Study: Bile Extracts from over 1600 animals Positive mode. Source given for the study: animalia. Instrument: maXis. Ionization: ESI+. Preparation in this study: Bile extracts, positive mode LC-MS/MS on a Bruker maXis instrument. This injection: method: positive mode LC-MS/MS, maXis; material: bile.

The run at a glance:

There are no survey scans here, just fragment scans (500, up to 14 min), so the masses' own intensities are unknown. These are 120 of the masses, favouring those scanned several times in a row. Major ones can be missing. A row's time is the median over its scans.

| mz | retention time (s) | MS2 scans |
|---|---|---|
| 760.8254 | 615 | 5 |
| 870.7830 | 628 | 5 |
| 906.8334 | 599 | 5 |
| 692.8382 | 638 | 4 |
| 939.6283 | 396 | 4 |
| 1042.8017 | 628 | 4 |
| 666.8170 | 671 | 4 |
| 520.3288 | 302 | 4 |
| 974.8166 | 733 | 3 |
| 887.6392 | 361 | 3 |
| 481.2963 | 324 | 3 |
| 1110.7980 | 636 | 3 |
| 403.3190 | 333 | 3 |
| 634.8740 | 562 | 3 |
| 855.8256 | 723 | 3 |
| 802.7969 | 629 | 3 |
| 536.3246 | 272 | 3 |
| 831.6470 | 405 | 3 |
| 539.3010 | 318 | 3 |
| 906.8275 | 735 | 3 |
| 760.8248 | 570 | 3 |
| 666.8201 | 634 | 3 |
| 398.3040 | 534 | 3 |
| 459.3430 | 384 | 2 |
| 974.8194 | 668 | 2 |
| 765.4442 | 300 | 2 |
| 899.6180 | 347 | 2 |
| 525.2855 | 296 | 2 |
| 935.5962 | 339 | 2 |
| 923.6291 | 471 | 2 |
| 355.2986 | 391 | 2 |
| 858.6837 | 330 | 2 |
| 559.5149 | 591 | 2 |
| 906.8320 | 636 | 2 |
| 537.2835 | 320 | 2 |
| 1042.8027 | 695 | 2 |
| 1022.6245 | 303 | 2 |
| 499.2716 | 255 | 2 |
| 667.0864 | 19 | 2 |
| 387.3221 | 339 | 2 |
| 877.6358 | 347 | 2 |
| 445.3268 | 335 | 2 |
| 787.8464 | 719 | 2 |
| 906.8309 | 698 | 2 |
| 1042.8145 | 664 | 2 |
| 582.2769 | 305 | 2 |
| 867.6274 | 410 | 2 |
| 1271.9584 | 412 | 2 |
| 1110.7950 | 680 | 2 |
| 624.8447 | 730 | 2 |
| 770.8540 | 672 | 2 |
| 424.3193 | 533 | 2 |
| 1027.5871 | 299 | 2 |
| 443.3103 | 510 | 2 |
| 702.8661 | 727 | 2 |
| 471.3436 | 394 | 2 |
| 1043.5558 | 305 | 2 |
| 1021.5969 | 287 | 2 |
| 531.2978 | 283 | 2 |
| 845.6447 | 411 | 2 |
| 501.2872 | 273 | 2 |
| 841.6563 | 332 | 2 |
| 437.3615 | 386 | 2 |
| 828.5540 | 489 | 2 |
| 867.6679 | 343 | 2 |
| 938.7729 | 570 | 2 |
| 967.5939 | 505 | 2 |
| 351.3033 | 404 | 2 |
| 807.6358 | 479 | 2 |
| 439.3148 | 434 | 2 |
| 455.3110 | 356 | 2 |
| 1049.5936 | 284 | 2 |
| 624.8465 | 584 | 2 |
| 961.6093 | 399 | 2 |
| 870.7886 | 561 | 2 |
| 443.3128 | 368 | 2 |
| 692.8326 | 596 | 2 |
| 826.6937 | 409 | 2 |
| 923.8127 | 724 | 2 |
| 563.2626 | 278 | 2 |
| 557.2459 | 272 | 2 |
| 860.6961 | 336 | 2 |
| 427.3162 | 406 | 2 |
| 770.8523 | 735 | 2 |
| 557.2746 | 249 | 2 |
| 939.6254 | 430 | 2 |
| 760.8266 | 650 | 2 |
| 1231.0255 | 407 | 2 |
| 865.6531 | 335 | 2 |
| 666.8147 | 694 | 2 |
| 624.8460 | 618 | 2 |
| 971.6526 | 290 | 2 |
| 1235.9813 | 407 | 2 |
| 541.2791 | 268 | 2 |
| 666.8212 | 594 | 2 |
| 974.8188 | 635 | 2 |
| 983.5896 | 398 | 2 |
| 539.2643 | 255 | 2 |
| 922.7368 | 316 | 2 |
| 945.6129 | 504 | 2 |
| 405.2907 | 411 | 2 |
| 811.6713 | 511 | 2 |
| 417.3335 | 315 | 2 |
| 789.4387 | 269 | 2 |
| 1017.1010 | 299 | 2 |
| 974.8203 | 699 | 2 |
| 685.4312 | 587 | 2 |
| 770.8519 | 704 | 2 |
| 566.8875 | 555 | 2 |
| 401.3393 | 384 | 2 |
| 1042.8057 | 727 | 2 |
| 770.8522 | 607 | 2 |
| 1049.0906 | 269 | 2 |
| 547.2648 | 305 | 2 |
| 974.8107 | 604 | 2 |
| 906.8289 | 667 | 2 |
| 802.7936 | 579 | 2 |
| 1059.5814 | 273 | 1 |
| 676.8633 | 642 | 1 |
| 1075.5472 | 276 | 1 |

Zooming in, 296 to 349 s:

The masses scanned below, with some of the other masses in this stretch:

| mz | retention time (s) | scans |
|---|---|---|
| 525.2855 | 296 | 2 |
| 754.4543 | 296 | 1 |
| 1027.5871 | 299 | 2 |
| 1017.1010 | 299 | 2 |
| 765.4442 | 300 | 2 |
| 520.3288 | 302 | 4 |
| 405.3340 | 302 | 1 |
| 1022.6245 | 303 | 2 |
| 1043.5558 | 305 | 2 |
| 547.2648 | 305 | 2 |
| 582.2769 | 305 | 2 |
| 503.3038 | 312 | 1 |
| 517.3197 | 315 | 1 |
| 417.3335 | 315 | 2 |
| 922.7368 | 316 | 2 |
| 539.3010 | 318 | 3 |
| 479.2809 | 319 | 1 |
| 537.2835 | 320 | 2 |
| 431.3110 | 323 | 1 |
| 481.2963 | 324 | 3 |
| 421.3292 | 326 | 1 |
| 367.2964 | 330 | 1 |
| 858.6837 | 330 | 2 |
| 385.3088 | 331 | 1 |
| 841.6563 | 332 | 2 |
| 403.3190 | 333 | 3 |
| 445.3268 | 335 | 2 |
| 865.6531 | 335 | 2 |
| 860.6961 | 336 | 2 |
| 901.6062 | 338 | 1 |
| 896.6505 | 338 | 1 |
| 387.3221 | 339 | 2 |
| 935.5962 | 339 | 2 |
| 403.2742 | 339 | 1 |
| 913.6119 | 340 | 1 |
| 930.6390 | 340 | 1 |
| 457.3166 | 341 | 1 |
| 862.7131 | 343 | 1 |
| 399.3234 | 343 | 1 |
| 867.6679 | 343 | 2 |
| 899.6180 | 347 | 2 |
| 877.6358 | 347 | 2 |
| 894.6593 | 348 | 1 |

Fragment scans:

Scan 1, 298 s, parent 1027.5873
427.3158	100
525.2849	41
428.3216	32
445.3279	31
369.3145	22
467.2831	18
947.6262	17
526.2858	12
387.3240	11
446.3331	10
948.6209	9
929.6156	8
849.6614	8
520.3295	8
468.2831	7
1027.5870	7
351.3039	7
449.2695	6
Best ion formula, uncertain: C52H92NaO14S2+.
Fragment ions: m/z 1027.5870 C52H92NaO14S2+ precursor | m/z 947.6262 C52H92NaO11S+ (SO3 lost) | m/z 929.6156 C52H90NaO10S+ (H2O4S lost)

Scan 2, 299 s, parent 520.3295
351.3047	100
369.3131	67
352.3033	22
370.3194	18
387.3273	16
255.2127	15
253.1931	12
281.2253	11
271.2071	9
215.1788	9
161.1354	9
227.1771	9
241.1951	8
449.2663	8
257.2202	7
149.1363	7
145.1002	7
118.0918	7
Best ion formula, uncertain: C26H50NO7S+.
Fragment ions: m/z 387.3273 C23H47O2S+ (C3H3NO5 lost) | m/z 352.3033 C22H42NS+ (C4H8O7 lost) | m/z 351.3047 C23H43S+ (C3H7NO7 lost) | m/z 281.2253 C21H29+ | m/z 253.1931 C19H25+ | m/z 241.1951 C18H25+ | m/z 227.1771 C17H23+ | m/z 215.1788 C16H23+ | m/z 161.1354 C9H21S+ | m/z 145.1002 C11H13+

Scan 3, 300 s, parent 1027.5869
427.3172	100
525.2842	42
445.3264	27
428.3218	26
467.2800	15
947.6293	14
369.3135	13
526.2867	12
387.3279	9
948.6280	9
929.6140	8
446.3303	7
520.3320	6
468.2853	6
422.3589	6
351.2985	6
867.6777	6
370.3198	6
Best ion formula, uncertain: C52H92NaO14S2+.
Fragment ions: m/z 947.6293 C52H92NaO11S+ (SO3 lost) | m/z 929.6140 C52H90NaO10S+ (H2O4S lost)

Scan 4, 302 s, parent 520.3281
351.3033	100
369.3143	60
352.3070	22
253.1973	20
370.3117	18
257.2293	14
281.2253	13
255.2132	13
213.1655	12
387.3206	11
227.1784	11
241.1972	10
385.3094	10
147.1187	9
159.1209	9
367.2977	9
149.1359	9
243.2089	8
Best ion formula, uncertain: C26H50NO7S+.

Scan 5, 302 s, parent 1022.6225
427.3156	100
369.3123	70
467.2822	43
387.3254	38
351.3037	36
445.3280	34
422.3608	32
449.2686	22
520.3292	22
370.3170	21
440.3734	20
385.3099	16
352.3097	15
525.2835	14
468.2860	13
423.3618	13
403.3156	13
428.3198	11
Likely formula C26H46O7S ([2M+NH4]+, ion C52H96NO14S2+). Another ion of the same compound would help confirm this.
Fragment ions: m/z 445.3280 C28H45O4+ | m/z 440.3734 C26H50NO4+ | m/z 422.3608 C26H48NO3+ | m/z 369.3123 C26H41O+ | m/z 351.3037 C26H39+

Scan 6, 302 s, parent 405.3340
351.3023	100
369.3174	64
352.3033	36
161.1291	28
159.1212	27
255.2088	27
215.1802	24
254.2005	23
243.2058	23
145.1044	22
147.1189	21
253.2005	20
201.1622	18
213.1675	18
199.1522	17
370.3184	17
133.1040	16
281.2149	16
Best ion formula, uncertain: C26H45O3+. Much of the strong signal is not assigned to this ion.

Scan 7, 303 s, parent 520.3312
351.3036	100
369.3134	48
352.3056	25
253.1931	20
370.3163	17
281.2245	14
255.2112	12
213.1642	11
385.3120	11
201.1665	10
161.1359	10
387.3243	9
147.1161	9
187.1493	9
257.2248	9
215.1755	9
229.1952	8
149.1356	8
Elutes with scan 5, and the two masses fit one molecule, C26H46O7S, as [2M+NH4]+ there and [M+NH4]+ here. So this ion is probably C26H50NO7S+.

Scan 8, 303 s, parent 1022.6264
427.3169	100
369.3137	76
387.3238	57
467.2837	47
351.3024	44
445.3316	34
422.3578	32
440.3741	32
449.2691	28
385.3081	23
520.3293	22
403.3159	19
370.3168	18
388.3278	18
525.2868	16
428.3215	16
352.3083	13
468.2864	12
Likely formula C26H46O7S ([2M+NH4]+, ion C52H96NO14S2+). Another ion of the same compound would help confirm this.
Fragment ions: m/z 440.3741 C26H50NO4+ | m/z 427.3169 C28H43O3+ | m/z 387.3238 C26H43O2+ | m/z 385.3081 C26H41O2+ | m/z 369.3137 C26H41O+ | m/z 351.3024 C26H39+

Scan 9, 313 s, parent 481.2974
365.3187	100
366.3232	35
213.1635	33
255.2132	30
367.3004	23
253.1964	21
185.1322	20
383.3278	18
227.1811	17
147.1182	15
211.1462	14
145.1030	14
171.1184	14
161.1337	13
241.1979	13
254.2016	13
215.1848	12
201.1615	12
Composition C27H45O5S+; not identified further.
Fragment ions: m/z 383.3278 C27H43O+ (H2O4S lost) | m/z 255.2132 C16H31S+ | m/z 241.1979 C15H29S+ | m/z 213.1635 C16H21+ | m/z 211.1462 C16H19+ | m/z 201.1615 C15H21+ | m/z 185.1322 C14H17+ | m/z 171.1184 C10H19S+ | m/z 161.1337 C12H17+ | m/z 145.1030 C8H17S+
Candidates for C27H48O7S [M+H-2H2O]+, with the chance of each: CC(C)CC(CC(C)C1CCC2C3C(O)CC4CC(O)CCC4(C)C3CC(O)C12C)OS(=O)(=O)O (in silico), p=0.07 | CC(C)C(CCC(C)C1CCC2C3C(O)CC4CC(O)CCC4(C)C3CC(O)C12C)OS(=O)(=O)O (in silico), p=0.03 | other, p=0.90

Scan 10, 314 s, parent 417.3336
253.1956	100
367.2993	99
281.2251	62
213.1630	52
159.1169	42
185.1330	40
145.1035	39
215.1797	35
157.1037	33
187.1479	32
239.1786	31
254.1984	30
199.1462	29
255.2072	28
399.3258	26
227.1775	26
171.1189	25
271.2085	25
Composition C27H45O3+; not identified further. A better scan would help confirm this. Much of the strong signal is not assigned to this ion.

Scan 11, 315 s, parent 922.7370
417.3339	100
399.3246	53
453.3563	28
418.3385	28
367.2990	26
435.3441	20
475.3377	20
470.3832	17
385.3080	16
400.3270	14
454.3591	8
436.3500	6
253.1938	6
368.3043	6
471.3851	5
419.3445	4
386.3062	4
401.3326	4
Likely 5beta-cholestane-3alpha,7alpha,12alpha,24,26-pentol, CC(CO)C(O)CCC(C)C1CCC2C3C(O)CC4CC(O)CCC4(C)C3CC(O)C12C or a close isomer (C27H48O5, [2M+NH4]+). Another ion of the same compound would help confirm this.
Fragment ions: m/z 470.3832 C27H52NO5+ | m/z 453.3563 C27H49O5+ | m/z 435.3441 C27H47O4+ | m/z 417.3339 C27H45O3+ | m/z 399.3246 C27H43O2+ | m/z 386.3062 C25H40NO2+ | m/z 385.3080 C26H41O2+ | m/z 367.2990 C26H39O+ | m/z 253.1938 C19H25+

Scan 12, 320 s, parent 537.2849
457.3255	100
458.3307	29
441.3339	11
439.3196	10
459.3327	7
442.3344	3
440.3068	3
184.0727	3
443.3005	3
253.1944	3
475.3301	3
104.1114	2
Likely formula C27H46O7S ([M+Na]+, ion C27H46NaO7S+). Class: Steroids and steroid derivatives.
Fragment ions: m/z 457.3255 C27H46NaO4+ (SO3 lost) | m/z 441.3339 C27H46NaO3+ (O4S lost) | m/z 439.3196 C27H44NaO3+ (H2O4S lost)

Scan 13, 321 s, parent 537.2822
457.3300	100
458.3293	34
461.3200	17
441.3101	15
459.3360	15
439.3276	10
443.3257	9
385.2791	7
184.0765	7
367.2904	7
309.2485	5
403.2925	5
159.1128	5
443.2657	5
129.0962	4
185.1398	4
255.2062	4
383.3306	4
Best ion formula, uncertain: C27H46NaO7S+. Class: Steroids and steroid derivatives.
Fragment ions: m/z 461.3200 C26H46NaO5+ (CO2S lost) | m/z 457.3300 C27H46NaO4+ (SO3 lost) | m/z 385.2791 C22H41O3S+ (C5H5NaO4 lost)

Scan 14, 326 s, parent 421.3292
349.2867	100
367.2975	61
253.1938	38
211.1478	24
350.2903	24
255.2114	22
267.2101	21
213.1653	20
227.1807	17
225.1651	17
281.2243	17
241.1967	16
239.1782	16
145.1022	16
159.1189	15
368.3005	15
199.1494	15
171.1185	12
Likely formula C26H44O4 ([M+H]+, ion C26H45O4+).
Fragment ions: m/z 367.2975 C26H39O+ (3 H2O lost) | m/z 349.2867 C26H37+ | m/z 227.1807 C17H23+ | m/z 225.1651 C17H21+ | m/z 213.1653 C16H21+ | m/z 211.1478 C16H19+ | m/z 199.1494 C15H19+ | m/z 145.1022 C11H13+
Candidates for C26H44O4 [M+H]+, with the chance of each: C=CC(O)CCC(C)C1CCC2C3C(O)CC4CC(O)CCC4(C)C3CC(O)C12C (in silico), p=0.10 | other, p=0.90

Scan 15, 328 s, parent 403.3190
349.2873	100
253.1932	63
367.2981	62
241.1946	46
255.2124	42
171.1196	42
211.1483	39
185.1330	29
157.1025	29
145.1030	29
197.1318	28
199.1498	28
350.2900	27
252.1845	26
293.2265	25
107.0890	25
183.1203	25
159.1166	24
Best ion formula, uncertain: C26H43O3+. Another ion of the same compound would help confirm this. Much of the strong signal is not assigned to this ion.

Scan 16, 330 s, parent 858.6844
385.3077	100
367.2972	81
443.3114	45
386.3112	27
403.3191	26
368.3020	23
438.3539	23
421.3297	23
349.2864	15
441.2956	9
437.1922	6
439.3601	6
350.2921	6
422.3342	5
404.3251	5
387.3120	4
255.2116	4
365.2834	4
Comes out with scan 14, and together they fit one molecule, C26H44O4, as [M+H]+ there and [2M+NH4]+ here. The ion is then C52H92NO8+.
Fragment ions: m/z 443.3114 C28H43O4+ | m/z 441.2956 C28H41O4+ | m/z 438.3539 C26H48NO4+ | m/z 421.3297 C26H45O4+ | m/z 403.3191 C26H43O3+ | m/z 385.3077 C26H41O2+ | m/z 367.2972 C26H39O+ | m/z 349.2864 C26H37+ | m/z 255.2116 C19H27+

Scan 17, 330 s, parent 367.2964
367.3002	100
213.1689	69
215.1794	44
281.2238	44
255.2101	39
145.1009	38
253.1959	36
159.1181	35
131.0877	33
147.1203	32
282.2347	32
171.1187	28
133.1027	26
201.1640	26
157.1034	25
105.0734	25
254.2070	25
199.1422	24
Best ion formula, uncertain: C26H39O+. Possibly formed in the source. Much of the strong signal is not assigned to this ion.

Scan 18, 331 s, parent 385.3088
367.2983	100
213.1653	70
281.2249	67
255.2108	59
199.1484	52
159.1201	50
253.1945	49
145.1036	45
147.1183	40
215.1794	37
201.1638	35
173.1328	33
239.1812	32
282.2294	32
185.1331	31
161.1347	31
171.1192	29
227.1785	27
Comes out with scan 14, and the two masses fit one molecule, C26H44O4, as [M+H]+ there and [M+H-2H2O]+ here. The ion is then C26H41O2+.
Fragment ions: m/z 367.2983 C26H39O+ (H2O lost) | m/z 281.2249 C21H29+ (C5H12O2 lost) | m/z 255.2108 C19H27+ (C7H14O2 lost) | m/z 253.1945 C19H25+ (C7H16O2 lost) | m/z 239.1812 C18H23+ (C8H18O2 lost) | m/z 227.1785 C17H23+ (C9H18O2 lost) | m/z 215.1794 C16H23+ (C10H18O2 lost) | m/z 213.1653 C16H21+ (C10H20O2 lost) | m/z 201.1638 C15H21+ (C11H20O2 lost) | m/z 199.1484 C15H19+ (C11H22O2 lost) | m/z 185.1331 C14H17+ | m/z 173.1328 C13H17+

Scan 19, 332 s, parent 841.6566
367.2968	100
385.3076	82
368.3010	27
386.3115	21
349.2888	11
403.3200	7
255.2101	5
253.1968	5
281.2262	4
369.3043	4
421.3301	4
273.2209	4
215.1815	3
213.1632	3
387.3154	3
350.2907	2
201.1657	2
Best ion formula, uncertain: C52H89O8+.
Fragment ions: m/z 403.3200 C26H43O3+ | m/z 385.3076 C26H41O2+ | m/z 367.2968 C26H39O+ | m/z 349.2888 C26H37+ | m/z 281.2262 C21H29+ | m/z 255.2101 C19H27+ | m/z 253.1968 C19H25+

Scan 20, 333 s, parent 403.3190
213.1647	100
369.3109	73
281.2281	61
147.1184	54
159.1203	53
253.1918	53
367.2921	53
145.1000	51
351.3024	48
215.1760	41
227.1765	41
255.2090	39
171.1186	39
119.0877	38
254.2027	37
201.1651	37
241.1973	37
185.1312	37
Composition C26H43O3+; not identified further. A better scan would help confirm this.

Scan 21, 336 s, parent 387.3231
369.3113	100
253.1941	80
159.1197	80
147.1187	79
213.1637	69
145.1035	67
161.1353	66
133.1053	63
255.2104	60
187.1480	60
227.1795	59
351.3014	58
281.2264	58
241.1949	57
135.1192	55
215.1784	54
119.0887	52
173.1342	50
Composition C26H43O2+; not identified further. A better scan would help confirm this. Much of the strong signal is not assigned to this ion.

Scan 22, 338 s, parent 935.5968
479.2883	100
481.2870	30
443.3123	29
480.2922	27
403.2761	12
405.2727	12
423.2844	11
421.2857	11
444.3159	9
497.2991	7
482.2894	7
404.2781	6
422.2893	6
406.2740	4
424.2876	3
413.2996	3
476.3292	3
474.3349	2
Best ion formula, uncertain: C52H84N2NaO11+. Another ion of the same compound would help confirm this.

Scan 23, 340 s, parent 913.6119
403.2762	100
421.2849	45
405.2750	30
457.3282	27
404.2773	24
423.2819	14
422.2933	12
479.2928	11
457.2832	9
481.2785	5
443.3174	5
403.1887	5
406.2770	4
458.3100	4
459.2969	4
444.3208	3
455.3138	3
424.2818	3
Best ion formula, uncertain: C52H85N2O11+. A better scan would help confirm this.
Fragment ions: m/z 458.3100 C24H44NO7+
Candidates for C52H84N2O11 [M+H]+, with the chance of each: CC(CCC(=O)NCC(=O)OC1CCC2(C)C(C1)CC(O)C1C2CC(O)C2(C)C(C(C)CCC(=O)NCC(=O)O)CCC12)C1CCC2C3C(O)CC4CC(O)CCC4(C)C3CC(O)C12C, p=0.32 | other, p=0.68

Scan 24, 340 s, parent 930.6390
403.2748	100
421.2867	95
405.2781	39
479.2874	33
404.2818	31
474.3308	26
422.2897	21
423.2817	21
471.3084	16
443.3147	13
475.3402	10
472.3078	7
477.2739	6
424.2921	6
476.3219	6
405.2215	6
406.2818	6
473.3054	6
Best ion formula, uncertain: C52H88N3O11+. Another ion of the same compound would help confirm this.
Fragment ions: m/z 474.3308 C27H44N3O4+ | m/z 403.2748 C27H35N2O+

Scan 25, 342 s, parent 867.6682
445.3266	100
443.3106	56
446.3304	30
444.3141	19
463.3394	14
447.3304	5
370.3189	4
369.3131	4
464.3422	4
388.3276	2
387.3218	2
Likely formula C26H46O4 ([2M+Na]+, ion C52H92NaO8+). Another ion of the same compound would help confirm this.

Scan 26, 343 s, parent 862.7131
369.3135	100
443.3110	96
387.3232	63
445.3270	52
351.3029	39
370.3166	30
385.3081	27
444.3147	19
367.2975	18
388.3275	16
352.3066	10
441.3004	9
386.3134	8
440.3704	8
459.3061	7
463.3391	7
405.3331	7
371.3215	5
Elutes with scan 25, and together they fit one molecule, C26H46O4, as [2M+Na]+ there and [2M+NH4]+ here. The ion is then C52H96NO8+.
Fragment ions: m/z 445.3270 C28H45O4+ | m/z 443.3110 C28H43O4+ | m/z 441.3004 C28H41O4+ | m/z 440.3704 C26H50NO4+ | m/z 405.3331 C26H45O3+ | m/z 387.3232 C26H43O2+ | m/z 385.3081 C26H41O2+ | m/z 369.3135 C26H41O+ | m/z 367.2975 C26H39O+ | m/z 351.3029 C26H39+

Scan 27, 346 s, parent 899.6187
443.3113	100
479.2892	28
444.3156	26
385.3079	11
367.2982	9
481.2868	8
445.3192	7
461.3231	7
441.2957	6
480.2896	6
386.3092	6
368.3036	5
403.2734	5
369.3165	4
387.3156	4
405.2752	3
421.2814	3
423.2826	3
Best ion formula, uncertain: C52H85N2O10+. What was isolated is the M+2 isotope of that ion.

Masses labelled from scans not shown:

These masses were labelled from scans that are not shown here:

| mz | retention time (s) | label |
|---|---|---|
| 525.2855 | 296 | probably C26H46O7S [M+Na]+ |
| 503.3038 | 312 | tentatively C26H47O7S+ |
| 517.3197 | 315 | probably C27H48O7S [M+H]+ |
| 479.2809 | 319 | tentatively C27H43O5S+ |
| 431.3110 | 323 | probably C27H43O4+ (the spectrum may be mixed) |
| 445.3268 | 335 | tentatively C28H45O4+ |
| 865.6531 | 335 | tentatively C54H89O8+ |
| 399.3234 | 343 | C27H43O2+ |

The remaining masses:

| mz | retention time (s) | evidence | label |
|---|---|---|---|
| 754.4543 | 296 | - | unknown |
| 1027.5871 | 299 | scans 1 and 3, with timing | probably [2M+Na]+ of the molecule that gives 520.3288 (C26H46O7S) |
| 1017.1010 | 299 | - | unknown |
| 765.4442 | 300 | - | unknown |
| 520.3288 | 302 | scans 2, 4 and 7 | probably C26H46O7S [M+NH4]+ |
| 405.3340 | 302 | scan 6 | tentatively C26H45O3+ (the spectrum may be mixed) |
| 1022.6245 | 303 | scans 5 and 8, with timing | probably [2M+NH4]+ of the molecule that gives 520.3288 (C26H46O7S) |
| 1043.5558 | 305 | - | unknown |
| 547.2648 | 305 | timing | probably [M+2Na-H]+ of the molecule that gives 520.3288 (C26H46O7S) |
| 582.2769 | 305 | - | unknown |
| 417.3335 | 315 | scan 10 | probably C27H45O3+ (the spectrum may be mixed) |
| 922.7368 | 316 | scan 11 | likely 5beta-cholestane-3alpha,7alpha,12alpha,24,26-pentol or an isomer, C27H48O5 [2M+NH4]+ |
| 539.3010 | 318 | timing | probably [M+Na]+ of the molecule that gives 517.3197 (C27H48O7S) |
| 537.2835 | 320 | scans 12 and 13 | probably C27H46O7S [M+Na]+ |
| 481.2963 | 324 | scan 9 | C27H45O5S+ |
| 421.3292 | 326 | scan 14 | probably C26H44O4 [M+H]+ |
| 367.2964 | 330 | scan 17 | tentatively C26H39O+ (the spectrum may be mixed) |
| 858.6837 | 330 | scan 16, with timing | probably [2M+NH4]+ of the molecule that gives 421.3292 (C26H44O4) |
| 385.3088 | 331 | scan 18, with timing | probably [M+H-2H2O]+ of the molecule that gives 421.3292 (C26H44O4) |
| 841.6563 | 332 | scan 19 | tentatively C52H89O8+ |
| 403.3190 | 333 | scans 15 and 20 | tentatively C26H43O3+ (the spectrum may be mixed) |
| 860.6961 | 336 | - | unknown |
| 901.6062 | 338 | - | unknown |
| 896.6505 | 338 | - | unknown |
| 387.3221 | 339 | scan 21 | probably C26H43O2+ (the spectrum may be mixed) |
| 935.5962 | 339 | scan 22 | tentatively C52H84N2NaO11+ |
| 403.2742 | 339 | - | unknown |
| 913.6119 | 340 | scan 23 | tentatively C52H85N2O11+ |
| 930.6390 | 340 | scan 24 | tentatively C52H88N3O11+ |
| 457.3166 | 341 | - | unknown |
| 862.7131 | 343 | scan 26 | probably C26H46O4 [2M+NH4]+ |
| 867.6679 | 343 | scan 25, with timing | probably [2M+Na]+ of the molecule that gives 862.7131 (C26H46O4) |
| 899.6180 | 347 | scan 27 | perhaps an isotope peak of C52H85N2O10+ |
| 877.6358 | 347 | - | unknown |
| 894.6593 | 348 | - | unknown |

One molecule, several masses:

- At 302 s, 4 masses probably come from one molecule, C26H46O7S: 520.3288 [M+NH4]+, 547.2648 [M+2Na-H]+, 1027.5871 [2M+Na]+ and 1022.6245 [2M+NH4]+.
- At 315 s, 2 masses probably come from one molecule, C27H48O7S: 517.3197 [M+H]+ and 539.3010 [M+Na]+.
- At 326 s, 3 masses probably come from one molecule, C26H44O4: 421.3292 [M+H]+, 385.3088 [M+H-2H2O]+ and 858.6837 [2M+NH4]+.
- At 343 s, 2 masses probably come from one molecule, C26H46O4: 862.7131 [2M+NH4]+ and 867.6679 [2M+Na]+.